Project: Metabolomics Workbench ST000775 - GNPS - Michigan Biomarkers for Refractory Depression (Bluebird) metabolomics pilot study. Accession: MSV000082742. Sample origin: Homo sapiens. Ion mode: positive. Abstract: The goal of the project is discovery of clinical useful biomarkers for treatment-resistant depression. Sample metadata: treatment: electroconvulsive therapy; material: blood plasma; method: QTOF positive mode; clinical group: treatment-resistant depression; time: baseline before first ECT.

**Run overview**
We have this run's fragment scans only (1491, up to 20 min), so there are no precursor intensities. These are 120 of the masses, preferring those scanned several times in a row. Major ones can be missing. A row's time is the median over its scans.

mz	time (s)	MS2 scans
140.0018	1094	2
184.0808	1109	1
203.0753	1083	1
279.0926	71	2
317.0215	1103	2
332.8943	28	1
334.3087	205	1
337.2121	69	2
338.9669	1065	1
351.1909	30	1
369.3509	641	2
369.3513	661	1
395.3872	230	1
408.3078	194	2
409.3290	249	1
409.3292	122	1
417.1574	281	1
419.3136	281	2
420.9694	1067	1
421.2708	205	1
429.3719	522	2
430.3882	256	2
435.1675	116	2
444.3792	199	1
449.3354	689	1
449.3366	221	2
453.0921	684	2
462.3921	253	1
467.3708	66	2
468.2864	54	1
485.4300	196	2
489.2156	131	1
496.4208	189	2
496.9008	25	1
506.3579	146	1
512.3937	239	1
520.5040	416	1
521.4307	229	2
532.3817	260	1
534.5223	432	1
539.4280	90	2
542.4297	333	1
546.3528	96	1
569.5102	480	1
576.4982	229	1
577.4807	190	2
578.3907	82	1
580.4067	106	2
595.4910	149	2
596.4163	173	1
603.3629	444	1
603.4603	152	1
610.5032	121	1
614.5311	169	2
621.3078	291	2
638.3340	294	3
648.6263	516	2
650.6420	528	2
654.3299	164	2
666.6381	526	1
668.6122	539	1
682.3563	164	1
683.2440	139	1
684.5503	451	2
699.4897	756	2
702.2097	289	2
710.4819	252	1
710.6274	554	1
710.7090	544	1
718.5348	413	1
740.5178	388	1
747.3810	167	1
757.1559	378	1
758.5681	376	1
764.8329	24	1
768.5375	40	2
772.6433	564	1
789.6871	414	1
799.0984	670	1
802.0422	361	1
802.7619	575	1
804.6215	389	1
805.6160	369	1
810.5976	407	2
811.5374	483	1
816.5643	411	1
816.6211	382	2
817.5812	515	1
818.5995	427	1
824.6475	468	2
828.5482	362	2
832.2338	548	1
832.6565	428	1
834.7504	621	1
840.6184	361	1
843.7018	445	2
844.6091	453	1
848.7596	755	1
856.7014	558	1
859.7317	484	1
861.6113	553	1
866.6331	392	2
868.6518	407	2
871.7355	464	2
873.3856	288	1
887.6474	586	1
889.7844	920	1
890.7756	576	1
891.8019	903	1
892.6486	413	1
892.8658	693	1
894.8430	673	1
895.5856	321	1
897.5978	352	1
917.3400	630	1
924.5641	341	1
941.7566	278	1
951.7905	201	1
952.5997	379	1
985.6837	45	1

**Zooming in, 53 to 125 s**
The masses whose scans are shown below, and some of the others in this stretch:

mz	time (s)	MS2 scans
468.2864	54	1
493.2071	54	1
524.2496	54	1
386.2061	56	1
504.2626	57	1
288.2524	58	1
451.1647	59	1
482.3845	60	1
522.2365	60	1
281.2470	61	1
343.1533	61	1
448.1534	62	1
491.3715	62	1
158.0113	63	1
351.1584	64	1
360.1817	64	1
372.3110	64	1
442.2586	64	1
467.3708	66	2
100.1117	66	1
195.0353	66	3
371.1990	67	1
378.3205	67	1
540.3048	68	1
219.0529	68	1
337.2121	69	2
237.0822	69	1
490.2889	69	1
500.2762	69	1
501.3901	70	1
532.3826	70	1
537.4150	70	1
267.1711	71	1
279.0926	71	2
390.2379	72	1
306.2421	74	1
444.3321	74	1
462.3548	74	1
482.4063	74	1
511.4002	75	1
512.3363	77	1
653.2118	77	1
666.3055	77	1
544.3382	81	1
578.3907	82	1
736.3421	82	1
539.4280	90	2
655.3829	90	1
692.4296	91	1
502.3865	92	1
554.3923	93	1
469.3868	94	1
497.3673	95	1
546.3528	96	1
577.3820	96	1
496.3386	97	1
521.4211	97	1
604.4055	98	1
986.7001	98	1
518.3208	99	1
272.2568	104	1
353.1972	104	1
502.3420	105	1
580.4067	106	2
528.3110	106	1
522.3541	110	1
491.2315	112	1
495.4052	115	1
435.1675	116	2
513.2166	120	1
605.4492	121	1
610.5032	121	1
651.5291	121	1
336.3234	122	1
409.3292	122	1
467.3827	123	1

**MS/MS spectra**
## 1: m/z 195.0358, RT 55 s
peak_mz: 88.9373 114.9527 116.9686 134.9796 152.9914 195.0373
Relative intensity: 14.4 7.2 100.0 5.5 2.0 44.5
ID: Likely inorganic or metal-containing ion. Estimated probability 0.80.

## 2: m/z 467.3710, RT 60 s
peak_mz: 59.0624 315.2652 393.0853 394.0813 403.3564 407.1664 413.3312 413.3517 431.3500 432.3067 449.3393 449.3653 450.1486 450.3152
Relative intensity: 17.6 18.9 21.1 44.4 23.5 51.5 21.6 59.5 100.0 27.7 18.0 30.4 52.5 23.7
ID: Best ion formula, uncertain: C28H51O5+.

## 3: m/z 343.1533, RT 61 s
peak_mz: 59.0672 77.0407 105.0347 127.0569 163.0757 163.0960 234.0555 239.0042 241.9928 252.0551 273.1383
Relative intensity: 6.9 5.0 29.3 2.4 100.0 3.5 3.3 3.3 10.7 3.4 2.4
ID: [M+H]+ of C20H22O5; best candidate, uncertain: Di(propylene glycol) dibenzoate, CC(COCC(C)OC(=O)c1ccccc1)OC(=O)c1ccccc1. This scan alone may not settle the call. Estimated probability 0.56.
Annotated peaks: 163.0757 = C10H11O2+ | 105.0347 = C7H5O+
Ranked candidates for C20H22O5 [M+H]+: 0.56 Di(propylene glycol) dibenzoate, CC(COCC(C)OC(=O)c1ccccc1)OC(=O)c1ccccc1 | 0.07 2-(2-benzoyloxypropoxy)propyl benzoate, CC(COC(=O)c1ccccc1)OCC(C)OC(=O)c1ccccc1 | 0.07 3-(3-benzoyloxypropoxy)propyl benzoate, O=C(OCCCOCCCOC(=O)c1ccccc1)c1ccccc1 | 0.30 something else

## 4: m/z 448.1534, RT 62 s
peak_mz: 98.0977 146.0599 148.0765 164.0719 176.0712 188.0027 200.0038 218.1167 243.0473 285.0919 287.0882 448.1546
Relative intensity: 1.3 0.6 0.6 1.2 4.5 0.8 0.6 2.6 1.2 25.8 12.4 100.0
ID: Putatively Aripiprazole (C23H27Cl2N3O2, [M+H]+): N1(CCCCOc2ccc3c(c2)NC(=O)CC3)CCN(c2cccc(Cl)c2Cl)CC1.
Annotated peaks: 448.1546 = C23H28Cl2N3O2+ precursor | 285.0919 = C14H19Cl2N2+ (*CCCCN1CCN(c2cccc(Cl)c2Cl)CC1) | 218.1167 = C13H16NO2+ (*CCCCOc1ccc2c(c1)NC(=O)CC2) | 200.0038 = C9H8Cl2N+ | 176.0712 = C10H10NO2+ (*COc1ccc2c(c1)NC(=O)CC2) | 164.0719 = C9H10NO2+ (*Oc1ccc2c(c1)NC(=O)CC2) | 148.0765 = C9H10NO+ (*c1ccc2c(c1)NC(=O)CC2) | 146.0599 = C9H8NO+ (*c1ccc2c(c1)NC(=O)CC2) | 98.0977 = C6H12N+

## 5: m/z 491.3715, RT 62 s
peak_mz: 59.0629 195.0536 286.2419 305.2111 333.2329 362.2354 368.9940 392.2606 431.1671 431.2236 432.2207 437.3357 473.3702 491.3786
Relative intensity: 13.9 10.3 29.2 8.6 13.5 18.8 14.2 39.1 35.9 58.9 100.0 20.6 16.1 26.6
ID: Best ion formula, uncertain: C30H51O5+.

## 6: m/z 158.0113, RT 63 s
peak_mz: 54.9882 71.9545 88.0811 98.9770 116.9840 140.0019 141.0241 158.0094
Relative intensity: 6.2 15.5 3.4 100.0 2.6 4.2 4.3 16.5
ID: Likely inorganic or metal-containing ion. Estimated probability 0.80.

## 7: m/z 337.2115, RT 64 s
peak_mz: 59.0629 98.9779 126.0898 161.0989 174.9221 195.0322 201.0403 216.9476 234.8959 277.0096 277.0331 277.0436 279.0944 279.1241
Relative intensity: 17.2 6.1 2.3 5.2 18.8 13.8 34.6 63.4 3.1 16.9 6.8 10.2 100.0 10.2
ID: Best ion formula, uncertain: C18H34KO3+. This ion alone may not settle the call. Much of the strong signal is not assigned to this ion.

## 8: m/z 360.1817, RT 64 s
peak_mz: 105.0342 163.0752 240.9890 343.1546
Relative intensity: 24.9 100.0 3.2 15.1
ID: Elutes with scan 3, and the two masses fit one molecule, C20H22O5, as [M+H]+ there and [M+NH4]+ here. [M+NH4]+ of C20H22O5; a weak lead is Di(propylene glycol) dibenzoate, CC(COCC(C)OC(=O)c1ccccc1)OC(=O)c1ccccc1 or something close to it. Estimated probability 0.58.
Annotated peaks: 343.1546 = C20H23O5+ | 163.0752 = C10H11O2+ | 105.0342 = C7H5O+
Ranked candidates for C20H22O5 [M+NH4]+: 0.40 Di(propylene glycol) dibenzoate, CC(COCC(C)OC(=O)c1ccccc1)OC(=O)c1ccccc1 | 0.08 3-(3-benzoyloxypropoxy)propyl benzoate, O=C(OCCCOCCCOC(=O)c1ccccc1)c1ccccc1 | 0.04 2-(2-benzoyloxypropoxy)propyl benzoate, CC(COC(=O)c1ccccc1)OCC(C)OC(=O)c1ccccc1 | 0.03 2-(1-benzoyloxypropan-2-yloxy)propyl benzoate, CC(COC(=O)c1ccccc1)OC(C)COC(=O)c1ccccc1 | 0.45 something else

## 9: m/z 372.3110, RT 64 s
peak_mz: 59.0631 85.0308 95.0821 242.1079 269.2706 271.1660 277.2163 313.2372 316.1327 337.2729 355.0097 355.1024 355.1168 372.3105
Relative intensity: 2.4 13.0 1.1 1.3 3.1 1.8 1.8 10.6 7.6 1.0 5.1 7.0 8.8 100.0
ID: Best ion formula, uncertain: C21H42NO4+.

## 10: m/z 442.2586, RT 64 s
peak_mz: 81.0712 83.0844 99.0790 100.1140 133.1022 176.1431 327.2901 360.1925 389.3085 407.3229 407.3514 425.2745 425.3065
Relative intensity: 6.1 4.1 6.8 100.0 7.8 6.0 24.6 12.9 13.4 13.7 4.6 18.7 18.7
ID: Fragments with one fitting formula: 133.1022 C10H13+, 81.0712 C6H9+.

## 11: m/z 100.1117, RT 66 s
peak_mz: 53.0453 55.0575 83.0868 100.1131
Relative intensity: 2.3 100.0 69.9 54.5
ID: Composition C6H14N+; not identified further.

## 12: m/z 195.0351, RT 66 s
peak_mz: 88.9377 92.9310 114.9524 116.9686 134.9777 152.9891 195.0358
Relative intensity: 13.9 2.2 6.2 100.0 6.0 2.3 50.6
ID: Likely inorganic or metal-containing ion. Estimated probability 0.80.

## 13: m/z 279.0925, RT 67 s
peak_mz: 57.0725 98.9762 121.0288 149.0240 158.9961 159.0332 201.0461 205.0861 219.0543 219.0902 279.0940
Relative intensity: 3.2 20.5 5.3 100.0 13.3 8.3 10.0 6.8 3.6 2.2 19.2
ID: Composition C18H16OP+; not identified further. Much of the strong signal is not assigned to this ion.

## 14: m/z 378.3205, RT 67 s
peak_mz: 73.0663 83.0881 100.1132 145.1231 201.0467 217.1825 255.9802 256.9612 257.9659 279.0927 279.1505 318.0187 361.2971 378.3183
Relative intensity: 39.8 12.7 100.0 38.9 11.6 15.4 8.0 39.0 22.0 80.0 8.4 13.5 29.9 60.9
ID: Losses from the precursor: NH3 to 361.2971. Fragments with one fitting formula: 145.1231 C8H17O2+, 100.1132 C6H14N+.

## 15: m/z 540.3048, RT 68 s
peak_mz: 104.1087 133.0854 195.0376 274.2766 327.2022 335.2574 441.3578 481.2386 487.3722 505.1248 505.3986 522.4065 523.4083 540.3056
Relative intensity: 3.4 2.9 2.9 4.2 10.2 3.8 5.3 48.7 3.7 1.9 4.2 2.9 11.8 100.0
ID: Composition C26H48NNaO7P+; not identified further. This ion alone may not settle the call.

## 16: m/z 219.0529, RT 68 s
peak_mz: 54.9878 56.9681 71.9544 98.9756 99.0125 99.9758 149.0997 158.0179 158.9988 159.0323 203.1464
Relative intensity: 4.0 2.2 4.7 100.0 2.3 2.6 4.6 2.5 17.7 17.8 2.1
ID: Likely metal adduct ion. Estimated probability 0.60.

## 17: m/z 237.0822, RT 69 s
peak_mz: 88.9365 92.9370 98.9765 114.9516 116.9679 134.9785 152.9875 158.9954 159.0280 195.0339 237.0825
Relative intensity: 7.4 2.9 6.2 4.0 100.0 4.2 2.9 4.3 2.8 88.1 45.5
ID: Likely inorganic or metal-containing ion. Estimated probability 0.93.

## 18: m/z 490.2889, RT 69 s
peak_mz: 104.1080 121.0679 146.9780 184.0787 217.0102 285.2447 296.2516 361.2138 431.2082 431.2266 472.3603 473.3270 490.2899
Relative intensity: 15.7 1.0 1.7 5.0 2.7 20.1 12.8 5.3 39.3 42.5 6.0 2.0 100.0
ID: Composition C22H46NNaO7P+; not identified further. This scan alone may not settle the call.

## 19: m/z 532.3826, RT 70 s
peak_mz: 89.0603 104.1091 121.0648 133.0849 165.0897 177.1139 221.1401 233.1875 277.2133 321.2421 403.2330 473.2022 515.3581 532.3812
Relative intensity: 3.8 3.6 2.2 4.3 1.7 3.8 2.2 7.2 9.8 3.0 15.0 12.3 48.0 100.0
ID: Likely CC(C)(C)CC(C)(C)c1ccc(OCCOCCOCCOCCOCCOCCOCCO)cc1 (C28H50O8, [M+NH4]+). Estimated probability 0.72. Likely class: Benzene and substituted derivatives.
Annotated peaks: 532.3812 = C28H54NO8+ precursor | 515.3581 = C28H51O8+ | 403.2330 = C20H35O8+ (*c1ccc(OCCOCCOCCOCCOCCOCCOCCO)cc1) | 121.0648 = C8H9O+
Ranked candidates for C28H50O8 [M+NH4]+: 0.72 CC(C)(C)CC(C)(C)c1ccc(OCCOCCOCCOCCOCCOCCOCCO)cc1 | 0.03 CCCCCC(C)(C)c1ccc(OCCOCCOCCOCCOCCOCCOCCO)cc1 | 0.25 something else

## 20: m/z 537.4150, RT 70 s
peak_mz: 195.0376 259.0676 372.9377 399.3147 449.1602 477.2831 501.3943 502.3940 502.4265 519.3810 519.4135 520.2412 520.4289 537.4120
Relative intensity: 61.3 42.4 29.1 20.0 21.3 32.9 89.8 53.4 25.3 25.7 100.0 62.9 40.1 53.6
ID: Losses from the precursor: 2 H2O to 501.3943.

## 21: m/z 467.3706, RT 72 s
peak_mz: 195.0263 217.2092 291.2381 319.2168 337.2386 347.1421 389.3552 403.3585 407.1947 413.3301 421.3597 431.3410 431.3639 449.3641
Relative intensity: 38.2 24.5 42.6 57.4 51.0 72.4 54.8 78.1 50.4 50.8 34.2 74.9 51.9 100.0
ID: Best ion formula, uncertain: C28H51O5+. This scan alone may not settle the call.

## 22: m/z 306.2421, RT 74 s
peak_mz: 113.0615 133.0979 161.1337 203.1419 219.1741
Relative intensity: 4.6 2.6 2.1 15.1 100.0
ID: Composition C19H32NO2+; not identified further. Estimated probability 1.00.
Annotated peaks: 219.1741 = C15H23O+ | 203.1419 = C14H19O+

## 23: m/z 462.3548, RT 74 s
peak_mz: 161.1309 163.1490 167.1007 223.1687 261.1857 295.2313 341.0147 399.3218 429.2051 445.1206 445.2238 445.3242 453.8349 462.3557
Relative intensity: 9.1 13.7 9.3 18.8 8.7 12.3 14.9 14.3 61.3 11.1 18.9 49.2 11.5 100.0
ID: Best ion formula, uncertain: C28H48NO4+. This scan alone may not settle the call.

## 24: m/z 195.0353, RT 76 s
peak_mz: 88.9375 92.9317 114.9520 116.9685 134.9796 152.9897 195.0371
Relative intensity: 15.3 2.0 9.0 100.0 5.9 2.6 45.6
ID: Likely inorganic or metal-containing ion. Estimated probability 0.80.

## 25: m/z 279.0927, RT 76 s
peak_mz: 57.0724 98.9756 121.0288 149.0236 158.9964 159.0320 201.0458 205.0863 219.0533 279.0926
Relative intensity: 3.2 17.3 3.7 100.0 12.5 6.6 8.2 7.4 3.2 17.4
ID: Composition C18H16OP+; not identified further. Much of the strong signal is not assigned to this ion.

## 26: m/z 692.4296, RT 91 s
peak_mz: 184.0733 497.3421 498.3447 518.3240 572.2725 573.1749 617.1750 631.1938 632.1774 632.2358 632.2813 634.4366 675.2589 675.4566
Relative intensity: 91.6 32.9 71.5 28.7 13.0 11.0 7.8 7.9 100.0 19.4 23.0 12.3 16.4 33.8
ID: PC 30:7, C38H62NO8P, [M+H]+; phosphatidylcholine by its class-specific fragments.
Annotated peaks: 518.3240 = C26H49NO7P+ | 184.0733 = C5H15NO4P+

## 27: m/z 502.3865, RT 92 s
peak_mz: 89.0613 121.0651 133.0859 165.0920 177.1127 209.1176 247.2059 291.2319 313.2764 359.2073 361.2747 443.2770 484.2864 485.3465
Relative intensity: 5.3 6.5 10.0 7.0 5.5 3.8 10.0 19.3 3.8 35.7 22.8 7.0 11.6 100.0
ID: Best ion formula, uncertain: C31H52NO4+.

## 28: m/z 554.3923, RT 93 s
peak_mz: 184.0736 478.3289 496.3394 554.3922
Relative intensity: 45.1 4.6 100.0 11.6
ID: Tentative formulas, best first: C33H52N3O4+, score 0.14.

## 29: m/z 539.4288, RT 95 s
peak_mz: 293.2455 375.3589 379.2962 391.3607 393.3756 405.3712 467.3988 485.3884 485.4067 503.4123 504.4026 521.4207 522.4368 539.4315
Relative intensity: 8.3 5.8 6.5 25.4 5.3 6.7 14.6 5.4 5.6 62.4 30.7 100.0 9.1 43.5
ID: Best ion formula, uncertain: C32H59O6+. Estimated probability 0.54.
Annotated peaks: 539.4315 = C32H59O6+ precursor | 521.4207 = C32H57O5+ | 503.4123 = C32H55O4+ | 405.3712 = C27H49O2+ | 393.3756 = C26H49O2+ | 391.3607 = C26H47O2+

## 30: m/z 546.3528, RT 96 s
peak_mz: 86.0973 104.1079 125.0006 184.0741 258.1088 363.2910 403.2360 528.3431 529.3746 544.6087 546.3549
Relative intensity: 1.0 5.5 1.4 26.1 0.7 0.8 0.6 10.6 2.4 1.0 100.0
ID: LPC 20:3, C28H52NO7P, [M+H]+; lysophosphatidylcholine by its class-specific fragments.
Annotated peaks: 546.3549 = C28H53NO7P+ precursor | 528.3431 = C28H51NO6P+ | 184.0741 = C5H15NO4P+ | 125.0006 = C2H6O4P+ | 104.1079 = C5H14NO+

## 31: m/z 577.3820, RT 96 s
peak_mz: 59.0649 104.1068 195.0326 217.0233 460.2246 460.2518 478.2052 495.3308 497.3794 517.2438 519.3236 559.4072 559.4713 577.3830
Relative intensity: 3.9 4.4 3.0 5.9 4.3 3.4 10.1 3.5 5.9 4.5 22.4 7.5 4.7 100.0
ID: Fragments with one fitting formula: 104.1068 C5H14NO+.

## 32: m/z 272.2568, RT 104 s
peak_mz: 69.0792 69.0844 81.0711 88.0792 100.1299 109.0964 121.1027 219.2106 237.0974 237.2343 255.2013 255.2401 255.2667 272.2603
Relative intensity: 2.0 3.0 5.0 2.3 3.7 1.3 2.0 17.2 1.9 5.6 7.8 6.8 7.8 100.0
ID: Best ion formula, uncertain: C16H34NO2+.

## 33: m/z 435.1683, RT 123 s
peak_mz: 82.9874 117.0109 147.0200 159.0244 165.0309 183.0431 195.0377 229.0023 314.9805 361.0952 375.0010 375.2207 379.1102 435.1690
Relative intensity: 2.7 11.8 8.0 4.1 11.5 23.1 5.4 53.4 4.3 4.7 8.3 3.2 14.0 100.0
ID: Likely formula C19H32O7P2 ([M+H]+, ion C19H33O7P2+). Estimated probability 0.78.
Annotated peaks: 435.1690 = C19H33O7P2+ precursor | 379.1102 = C15H25O7P2+ | 361.0952 = C15H23O6P2+ | 229.0023 = C5H11O6P2+ | 165.0309 = C5H10O4P+ | 147.0200 = C5H8O3P+
Ranked candidates for C19H32O7P2 [M+H]+: 0.18 CC(C)(C)c1ccc(OP2OCC(CO)(COP(O)O)CO2)c(C(C)(C)C)c1 (in silico) | 0.82 something else

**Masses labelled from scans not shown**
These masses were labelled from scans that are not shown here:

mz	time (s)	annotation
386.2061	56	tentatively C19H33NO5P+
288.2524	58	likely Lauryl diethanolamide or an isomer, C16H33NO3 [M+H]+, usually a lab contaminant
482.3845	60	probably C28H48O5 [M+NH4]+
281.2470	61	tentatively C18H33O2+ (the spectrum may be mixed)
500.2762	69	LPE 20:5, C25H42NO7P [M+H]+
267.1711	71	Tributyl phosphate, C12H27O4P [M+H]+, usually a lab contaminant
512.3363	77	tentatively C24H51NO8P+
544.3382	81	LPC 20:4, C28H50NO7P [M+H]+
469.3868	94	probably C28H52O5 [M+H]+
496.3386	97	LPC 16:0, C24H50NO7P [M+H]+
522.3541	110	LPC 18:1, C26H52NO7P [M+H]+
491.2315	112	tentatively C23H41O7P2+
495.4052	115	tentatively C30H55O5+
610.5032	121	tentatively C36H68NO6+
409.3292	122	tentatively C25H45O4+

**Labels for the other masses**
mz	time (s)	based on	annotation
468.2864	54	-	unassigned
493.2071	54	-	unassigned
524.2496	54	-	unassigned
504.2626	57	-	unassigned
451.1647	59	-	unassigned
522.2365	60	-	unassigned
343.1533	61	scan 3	tentatively Di(propylene glycol) dibenzoate, C20H22O5 [M+H]+, usually a lab contaminant
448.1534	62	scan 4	putatively Aripiprazole, C23H27Cl2N3O2 [M+H]+
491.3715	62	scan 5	tentatively C30H51O5+
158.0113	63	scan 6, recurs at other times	probably an inorganic or metal-containing ion (perhaps background, or a peak's tail)
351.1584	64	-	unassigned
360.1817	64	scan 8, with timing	probably [M+NH4]+ of the molecule that gives 343.1533 (tentatively Di(propylene glycol) dibenzoate), usually a lab contaminant
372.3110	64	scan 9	tentatively C21H42NO4+
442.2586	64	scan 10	unassigned
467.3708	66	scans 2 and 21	tentatively C28H51O5+
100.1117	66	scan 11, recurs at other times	probably C6H14N+ (perhaps background, or a peak's tail)
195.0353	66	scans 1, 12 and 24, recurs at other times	probably an inorganic or metal-containing ion (perhaps background, or a peak's tail)
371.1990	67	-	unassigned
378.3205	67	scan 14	unassigned
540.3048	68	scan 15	probably C26H48NNaO7P+
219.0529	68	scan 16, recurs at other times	probably a metal adduct ion (perhaps background, or a peak's tail)
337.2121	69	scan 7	tentatively C18H34KO3+ (the spectrum may be mixed)
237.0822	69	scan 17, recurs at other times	probably an inorganic or metal-containing ion (perhaps background, or a peak's tail)
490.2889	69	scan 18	probably C22H46NNaO7P+
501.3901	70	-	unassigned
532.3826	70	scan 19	likely CC(C)(C)CC(C)(C)c1ccc(OCCOCCOCCOCCOCCOCCOCCO)cc1, C28H50O8 [M+NH4]+, usually a lab contaminant
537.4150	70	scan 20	unassigned
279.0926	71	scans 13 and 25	probably C18H16OP+ (the spectrum may be mixed)
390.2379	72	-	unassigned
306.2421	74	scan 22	C19H32NO2+
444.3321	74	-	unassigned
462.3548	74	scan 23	tentatively C28H48NO4+
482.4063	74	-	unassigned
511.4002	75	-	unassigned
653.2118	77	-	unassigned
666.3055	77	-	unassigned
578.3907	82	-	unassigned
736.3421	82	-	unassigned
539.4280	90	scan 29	tentatively C32H59O6+
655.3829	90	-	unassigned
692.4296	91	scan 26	PC 30:7, C38H62NO8P [M+H]+
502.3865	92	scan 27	tentatively C31H52NO4+
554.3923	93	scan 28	unassigned
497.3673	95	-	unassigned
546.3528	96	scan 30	LPC 20:3, C28H52NO7P [M+H]+
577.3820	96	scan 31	unassigned
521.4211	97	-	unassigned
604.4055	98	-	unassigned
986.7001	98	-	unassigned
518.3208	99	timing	probably [M+Na]+ of the molecule that gives 496.3386 (LPC 16:0)
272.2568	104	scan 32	tentatively C16H34NO2+
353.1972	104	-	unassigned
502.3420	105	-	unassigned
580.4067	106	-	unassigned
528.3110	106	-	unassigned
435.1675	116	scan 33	probably C19H32O7P2 [M+H]+
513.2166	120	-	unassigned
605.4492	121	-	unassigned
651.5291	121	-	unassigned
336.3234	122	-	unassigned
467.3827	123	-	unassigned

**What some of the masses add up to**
- At 61 s, 2 masses probably come from one molecule, tentatively Di(propylene glycol) dibenzoate (C20H22O5), usually a lab contaminant: 343.1533 [M+H]+ and 360.1817 [M+NH4]+.
- At 97 s, 2 masses probably come from one molecule, LPC 16:0 (C24H50NO7P): 496.3386 [M+H]+ and 518.3208 [M+Na]+.